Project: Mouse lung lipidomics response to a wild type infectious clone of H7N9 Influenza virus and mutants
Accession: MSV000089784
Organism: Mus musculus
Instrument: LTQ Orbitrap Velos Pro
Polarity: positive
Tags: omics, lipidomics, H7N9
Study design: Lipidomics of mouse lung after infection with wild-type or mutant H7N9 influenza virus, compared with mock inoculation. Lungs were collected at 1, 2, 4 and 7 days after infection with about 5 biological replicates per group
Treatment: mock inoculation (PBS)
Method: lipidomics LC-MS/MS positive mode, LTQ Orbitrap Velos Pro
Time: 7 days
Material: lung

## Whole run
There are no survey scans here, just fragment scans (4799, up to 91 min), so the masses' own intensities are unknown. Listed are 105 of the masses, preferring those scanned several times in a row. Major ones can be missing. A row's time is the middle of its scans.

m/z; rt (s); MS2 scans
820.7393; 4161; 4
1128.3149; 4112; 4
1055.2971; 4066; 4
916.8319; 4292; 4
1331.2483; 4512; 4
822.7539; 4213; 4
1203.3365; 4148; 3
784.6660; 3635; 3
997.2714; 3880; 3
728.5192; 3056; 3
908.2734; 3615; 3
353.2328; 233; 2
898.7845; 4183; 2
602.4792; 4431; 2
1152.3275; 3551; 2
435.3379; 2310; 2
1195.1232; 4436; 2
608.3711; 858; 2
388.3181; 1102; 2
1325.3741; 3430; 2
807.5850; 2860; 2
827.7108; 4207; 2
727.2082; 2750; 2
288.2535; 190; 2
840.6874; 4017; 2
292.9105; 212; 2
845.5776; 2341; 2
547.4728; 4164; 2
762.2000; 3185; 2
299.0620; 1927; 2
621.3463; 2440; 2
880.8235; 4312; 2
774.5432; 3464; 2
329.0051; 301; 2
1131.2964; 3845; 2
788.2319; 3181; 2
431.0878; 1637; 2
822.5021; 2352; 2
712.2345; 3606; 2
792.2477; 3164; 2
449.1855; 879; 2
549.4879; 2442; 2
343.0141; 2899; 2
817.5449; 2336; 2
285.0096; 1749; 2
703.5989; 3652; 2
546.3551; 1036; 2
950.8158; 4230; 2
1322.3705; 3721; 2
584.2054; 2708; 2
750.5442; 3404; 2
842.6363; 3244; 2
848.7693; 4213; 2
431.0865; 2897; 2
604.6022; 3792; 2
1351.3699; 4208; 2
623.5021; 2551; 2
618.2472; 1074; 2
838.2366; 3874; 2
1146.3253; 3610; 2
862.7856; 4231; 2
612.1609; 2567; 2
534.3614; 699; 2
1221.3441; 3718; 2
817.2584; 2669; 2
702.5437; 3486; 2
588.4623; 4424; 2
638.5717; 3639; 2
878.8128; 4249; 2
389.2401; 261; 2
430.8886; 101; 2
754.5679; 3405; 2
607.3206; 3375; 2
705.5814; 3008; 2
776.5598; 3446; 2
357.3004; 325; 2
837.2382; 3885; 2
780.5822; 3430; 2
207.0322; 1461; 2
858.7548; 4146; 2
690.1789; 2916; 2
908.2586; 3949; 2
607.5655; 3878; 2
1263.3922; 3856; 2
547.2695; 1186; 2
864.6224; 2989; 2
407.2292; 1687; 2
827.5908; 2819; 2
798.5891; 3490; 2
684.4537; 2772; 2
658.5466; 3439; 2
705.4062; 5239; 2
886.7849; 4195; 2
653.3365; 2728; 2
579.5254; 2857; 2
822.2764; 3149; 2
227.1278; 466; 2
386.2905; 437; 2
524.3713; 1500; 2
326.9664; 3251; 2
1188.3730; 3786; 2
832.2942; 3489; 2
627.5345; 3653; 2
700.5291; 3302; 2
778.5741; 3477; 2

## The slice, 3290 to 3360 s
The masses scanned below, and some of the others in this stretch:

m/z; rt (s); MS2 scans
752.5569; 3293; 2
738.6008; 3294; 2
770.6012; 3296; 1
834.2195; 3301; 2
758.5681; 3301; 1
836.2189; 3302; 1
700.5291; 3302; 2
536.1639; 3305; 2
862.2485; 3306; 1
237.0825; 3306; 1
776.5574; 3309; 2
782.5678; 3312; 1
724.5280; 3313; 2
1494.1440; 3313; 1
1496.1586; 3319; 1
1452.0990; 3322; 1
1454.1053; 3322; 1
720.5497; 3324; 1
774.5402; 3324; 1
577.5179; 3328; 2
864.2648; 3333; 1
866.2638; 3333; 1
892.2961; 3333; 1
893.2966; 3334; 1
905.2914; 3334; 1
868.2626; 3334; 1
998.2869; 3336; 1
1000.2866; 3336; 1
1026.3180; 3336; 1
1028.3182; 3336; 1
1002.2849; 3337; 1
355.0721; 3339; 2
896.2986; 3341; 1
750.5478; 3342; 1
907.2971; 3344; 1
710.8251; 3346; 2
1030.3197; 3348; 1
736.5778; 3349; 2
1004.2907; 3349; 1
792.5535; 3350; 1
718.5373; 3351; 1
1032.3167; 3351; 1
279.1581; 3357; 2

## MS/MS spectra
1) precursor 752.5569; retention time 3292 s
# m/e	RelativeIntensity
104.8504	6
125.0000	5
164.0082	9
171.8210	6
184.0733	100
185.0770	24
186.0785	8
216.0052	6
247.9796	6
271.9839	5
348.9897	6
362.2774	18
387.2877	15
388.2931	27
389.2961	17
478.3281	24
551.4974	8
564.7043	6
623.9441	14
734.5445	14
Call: The ion is C43H79NO7P+. (p = 0.93). Likely class: Glycerophospholipids.
Peak formulas, by exact mass:
125.0000 = C2H6O4P+
184.0733 = C5H15NO4P+
216.0052 = C7H7NO5P+
478.3281 = C24H49NO6P+

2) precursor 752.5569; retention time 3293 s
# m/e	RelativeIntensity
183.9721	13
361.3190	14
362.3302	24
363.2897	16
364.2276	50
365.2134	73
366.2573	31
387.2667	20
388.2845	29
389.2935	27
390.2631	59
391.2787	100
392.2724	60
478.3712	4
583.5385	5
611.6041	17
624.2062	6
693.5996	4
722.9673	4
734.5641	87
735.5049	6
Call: Best ion formula, uncertain: C43H79NO7P+. (p = 0.56).
Peak formulas, by exact mass:
363.2897 = C23H39O3+
364.2276 = C24H30NO2+
387.2667 = C21H40O4P+
388.2845 = C24H38NO3+
389.2935 = C24H39NO3+•
390.2631 = C23H36NO4+

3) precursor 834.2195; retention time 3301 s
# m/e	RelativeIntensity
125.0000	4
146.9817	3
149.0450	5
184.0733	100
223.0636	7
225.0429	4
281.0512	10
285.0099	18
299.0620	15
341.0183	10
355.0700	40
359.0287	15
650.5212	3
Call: Reads as siloxane background ion. (p = 0.95)

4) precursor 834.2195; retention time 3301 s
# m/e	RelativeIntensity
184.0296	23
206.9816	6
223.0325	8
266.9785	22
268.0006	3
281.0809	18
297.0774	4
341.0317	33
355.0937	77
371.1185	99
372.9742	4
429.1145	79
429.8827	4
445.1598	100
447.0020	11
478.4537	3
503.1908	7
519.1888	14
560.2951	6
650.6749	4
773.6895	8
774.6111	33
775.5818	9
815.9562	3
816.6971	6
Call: Reads as siloxane background ion. A better scan would help confirm this. (p = 0.93)

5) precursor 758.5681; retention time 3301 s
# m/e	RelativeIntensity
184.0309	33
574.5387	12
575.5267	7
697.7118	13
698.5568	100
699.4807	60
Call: The ion is C42H81NO8P+.

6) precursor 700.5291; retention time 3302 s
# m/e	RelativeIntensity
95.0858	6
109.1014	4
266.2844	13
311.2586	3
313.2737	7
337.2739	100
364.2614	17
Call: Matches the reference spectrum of PE O-34:3: C39H74NO7P, ion [M+H]+. Belongs to ether phosphatidylethanolamine.
Peak formulas, by exact mass:
95.0858 = C7H11+
109.1014 = C8H13+
266.2844 = C18H36N+
311.2586 = C19H35O3+
313.2737 = C19H37O3+
337.2739 = C21H37O3+
364.2614 = C18H39NO4P+

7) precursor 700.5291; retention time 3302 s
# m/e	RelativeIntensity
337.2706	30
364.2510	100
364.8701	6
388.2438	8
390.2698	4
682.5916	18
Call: Best ion formula, uncertain: C39H75NO7P+.

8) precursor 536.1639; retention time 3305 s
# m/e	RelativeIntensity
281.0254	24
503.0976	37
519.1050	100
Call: Reads as siloxane background ion. A better scan would help confirm this. (p = 0.93)

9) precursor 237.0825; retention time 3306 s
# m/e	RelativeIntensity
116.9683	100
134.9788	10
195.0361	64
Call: Reads as inorganic or metal-containing ion. (p = 0.93)

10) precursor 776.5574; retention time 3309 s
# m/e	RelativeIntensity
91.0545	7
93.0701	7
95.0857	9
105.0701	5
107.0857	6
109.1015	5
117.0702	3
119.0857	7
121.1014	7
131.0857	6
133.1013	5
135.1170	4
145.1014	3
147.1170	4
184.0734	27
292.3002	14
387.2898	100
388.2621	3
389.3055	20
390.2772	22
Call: The ion is C45H79NO7P+. (p = 1.00). Likely class: Glycerophospholipids.
Peak formulas, by exact mass:
91.0545 = C7H7+
93.0701 = C7H9+
95.0857 = C7H11+
105.0701 = C8H9+
107.0857 = C8H11+
109.1015 = C8H13+
119.0857 = C9H11+
121.1014 = C9H13+
131.0857 = C10H11+
133.1013 = C10H13+
135.1170 = C10H15+
147.1170 = C11H15+
184.0734 = C5H15NO4P+
292.3002 = C20H38N+
387.2898 = C25H39O3+
389.3055 = C25H41O3+
390.2772 = C20H41NO4P+

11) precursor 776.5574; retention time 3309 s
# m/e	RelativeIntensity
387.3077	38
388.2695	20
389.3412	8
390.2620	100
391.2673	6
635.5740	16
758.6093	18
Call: The ion is C45H79NO7P+. A better scan would help confirm this.

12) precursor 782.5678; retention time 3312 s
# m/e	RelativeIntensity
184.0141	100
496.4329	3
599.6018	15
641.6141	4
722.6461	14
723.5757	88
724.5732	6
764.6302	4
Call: Probably PC 34:1, C42H82NO8P, as [M+Na]+. A better scan would help confirm this. (p = 0.86).
Peak formulas, by exact mass:
184.0141 = C5H8NNaO3P+
599.6018 = C41H77NO+•

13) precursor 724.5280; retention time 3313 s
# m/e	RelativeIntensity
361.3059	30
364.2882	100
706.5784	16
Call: The ion is C41H75NO7P+. (p = 0.98) Likely class: Glycerophospholipids. A better scan would help confirm this.

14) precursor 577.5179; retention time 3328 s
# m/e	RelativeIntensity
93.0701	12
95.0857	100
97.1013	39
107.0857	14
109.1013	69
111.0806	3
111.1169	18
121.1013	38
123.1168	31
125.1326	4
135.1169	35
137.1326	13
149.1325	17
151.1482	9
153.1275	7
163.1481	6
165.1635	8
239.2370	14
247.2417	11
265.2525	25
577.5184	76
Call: The ion is C37H69O4+. (p = 1.00). Likely class: Glycerolipids.
Peak formulas, by exact mass:
93.0701 = C7H9+
95.0857 = C7H11+
97.1013 = C7H13+
107.0857 = C8H11+
109.1013 = C8H13+
111.1169 = C8H15+
121.1013 = C9H13+
123.1168 = C9H15+
125.1326 = C9H17+
135.1169 = C10H15+
137.1326 = C10H17+
149.1325 = C11H17+
151.1482 = C11H19+
153.1275 = C10H17O+
163.1481 = C12H19+
165.1635 = C12H21+
239.2370 = C16H31O+
247.2417 = C18H31+
265.2525 = C18H33O+
577.5184 = C37H69O4+ precursor

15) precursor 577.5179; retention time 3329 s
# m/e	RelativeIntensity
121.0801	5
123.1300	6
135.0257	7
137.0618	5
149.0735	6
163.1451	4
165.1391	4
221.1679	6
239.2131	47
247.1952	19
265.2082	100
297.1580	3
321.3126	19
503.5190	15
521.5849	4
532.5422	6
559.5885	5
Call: The ion is C37H69O4+. A better scan would help confirm this.

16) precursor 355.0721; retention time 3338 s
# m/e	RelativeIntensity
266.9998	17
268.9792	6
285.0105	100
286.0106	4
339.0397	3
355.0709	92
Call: Reads as siloxane background ion. (p = 0.95)

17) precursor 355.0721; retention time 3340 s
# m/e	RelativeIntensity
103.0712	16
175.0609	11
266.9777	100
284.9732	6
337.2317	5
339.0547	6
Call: Reads as inorganic or metal-containing ion. (p = 0.80)

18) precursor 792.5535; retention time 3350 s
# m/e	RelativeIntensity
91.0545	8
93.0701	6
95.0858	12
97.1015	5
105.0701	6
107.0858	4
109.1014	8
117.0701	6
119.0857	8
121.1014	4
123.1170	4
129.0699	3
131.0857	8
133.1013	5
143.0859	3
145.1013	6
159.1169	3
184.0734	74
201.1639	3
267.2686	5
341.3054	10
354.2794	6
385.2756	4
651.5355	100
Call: The ion is C45H79NO8P+. (p = 1.00). Likely class: Glycerophospholipids.
Peak formulas, by exact mass:
91.0545 = C7H7+
93.0701 = C7H9+
95.0858 = C7H11+
97.1015 = C7H13+
105.0701 = C8H9+
109.1014 = C8H13+
117.0701 = C9H9+
119.0857 = C9H11+
131.0857 = C10H11+
133.1013 = C10H13+
145.1013 = C11H13+
184.0734 = C5H15NO4P+
267.2686 = C18H35O+
341.3054 = C21H41O3+
354.2794 = C24H36NO+
385.2756 = C25H37O3+
651.5355 = C43H71O4+

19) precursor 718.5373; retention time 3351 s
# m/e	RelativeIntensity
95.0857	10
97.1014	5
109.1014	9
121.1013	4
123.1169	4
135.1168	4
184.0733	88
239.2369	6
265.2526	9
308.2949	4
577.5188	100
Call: The ion is C39H77NO8P+. (p = 1.00). Likely class: Glycerophospholipids.
Peak formulas, by exact mass:
95.0857 = C7H11+
97.1014 = C7H13+
109.1014 = C8H13+
121.1013 = C9H13+
123.1169 = C9H15+
184.0733 = C5H15NO4P+
239.2369 = C16H31O+
265.2526 = C18H33O+
577.5188 = C37H69O4+

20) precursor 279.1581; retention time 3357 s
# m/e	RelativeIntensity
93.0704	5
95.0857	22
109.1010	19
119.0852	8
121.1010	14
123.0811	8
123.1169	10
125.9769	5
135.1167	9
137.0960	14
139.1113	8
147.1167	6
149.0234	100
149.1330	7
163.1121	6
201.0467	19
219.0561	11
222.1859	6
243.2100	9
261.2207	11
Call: Ion C16H23O4+, likely [M+H]+ of C16H22O4; structure open. (p = 0.88). Likely class: Benzene and substituted derivatives.
Peak formulas, by exact mass:
93.0704 = C7H9+
95.0857 = C7H11+
109.1010 = C8H13+
119.0852 = C9H11+
121.1010 = C9H13+
123.0811 = C8H11O+
123.1169 = C9H15+
135.1167 = C10H15+
137.0960 = C9H13O+
139.1113 = C9H15O+
147.1167 = C11H15+
149.0234 = C8H5O3+
149.1330 = C11H17+
163.1121 = C11H15O+
Ranked candidates for C16H22O4 [M+H]+:
Diisobutyl phthalate, CC(C)COC(=O)c1ccccc1C(=O)OCC(C)C, p=0.24
Dibutyl phthalate, CCCCOC(=O)c1ccccc1C(=O)OCCCC, p=0.08
Di-tert-butyl phthalate, CC(C)(C)OC(=O)c1ccccc1C(=O)OC(C)(C)C, p=0.04
Octyl hydrogen phthalate, CCCCCCCCOC(=O)c1ccccc1C(=O)O, p=0.03
MEHP, CCCCC(CC)COC(=O)c1ccccc1C(=O)O, p=0.03
other, p=0.58

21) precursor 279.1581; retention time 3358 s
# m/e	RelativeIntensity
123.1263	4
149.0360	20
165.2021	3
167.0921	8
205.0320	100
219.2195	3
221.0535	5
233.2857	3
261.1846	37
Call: The ion is C16H23O4+. A better scan would help confirm this. Much of the strong signal is not assigned to this ion.

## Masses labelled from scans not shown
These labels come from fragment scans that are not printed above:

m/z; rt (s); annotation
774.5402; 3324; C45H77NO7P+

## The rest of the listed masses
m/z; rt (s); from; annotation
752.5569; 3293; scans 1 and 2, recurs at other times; C43H79NO7P+ (perhaps background, or a peak's tail)
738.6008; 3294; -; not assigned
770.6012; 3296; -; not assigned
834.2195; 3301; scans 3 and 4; probably a siloxane background ion
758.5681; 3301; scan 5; probably C42H81NO8P+
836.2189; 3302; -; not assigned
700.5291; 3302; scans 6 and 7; putatively PE O-34:3, C39H74NO7P [M+H]+
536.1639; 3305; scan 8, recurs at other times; probably a siloxane background ion (perhaps background, or a peak's tail)
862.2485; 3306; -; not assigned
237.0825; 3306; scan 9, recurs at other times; probably an inorganic or metal-containing ion (perhaps background, or a peak's tail)
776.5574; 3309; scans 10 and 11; C45H79NO7P+
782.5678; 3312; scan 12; likely PC 34:1, C42H82NO8P [M+Na]+
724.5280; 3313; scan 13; probably C41H75NO7P+
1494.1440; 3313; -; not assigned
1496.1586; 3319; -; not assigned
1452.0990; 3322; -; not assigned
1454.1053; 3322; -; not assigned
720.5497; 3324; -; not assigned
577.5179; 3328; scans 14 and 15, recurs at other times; C37H69O4+ (perhaps background, or a peak's tail)
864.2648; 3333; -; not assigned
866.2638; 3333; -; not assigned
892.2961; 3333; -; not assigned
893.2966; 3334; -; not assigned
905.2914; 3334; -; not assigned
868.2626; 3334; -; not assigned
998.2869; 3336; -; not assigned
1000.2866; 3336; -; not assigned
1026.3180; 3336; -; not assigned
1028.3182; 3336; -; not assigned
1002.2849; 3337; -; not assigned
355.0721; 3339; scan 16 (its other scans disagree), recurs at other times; probably a siloxane background ion (perhaps background, or a peak's tail)
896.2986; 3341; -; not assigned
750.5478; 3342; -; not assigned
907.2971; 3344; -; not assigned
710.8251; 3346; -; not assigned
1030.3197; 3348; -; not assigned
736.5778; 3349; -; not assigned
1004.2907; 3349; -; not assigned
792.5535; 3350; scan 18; C45H79NO8P+
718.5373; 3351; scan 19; C39H77NO8P+
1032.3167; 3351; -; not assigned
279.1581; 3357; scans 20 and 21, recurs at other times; probably C16H22O4 [M+H]+ (perhaps background, or a peak's tail)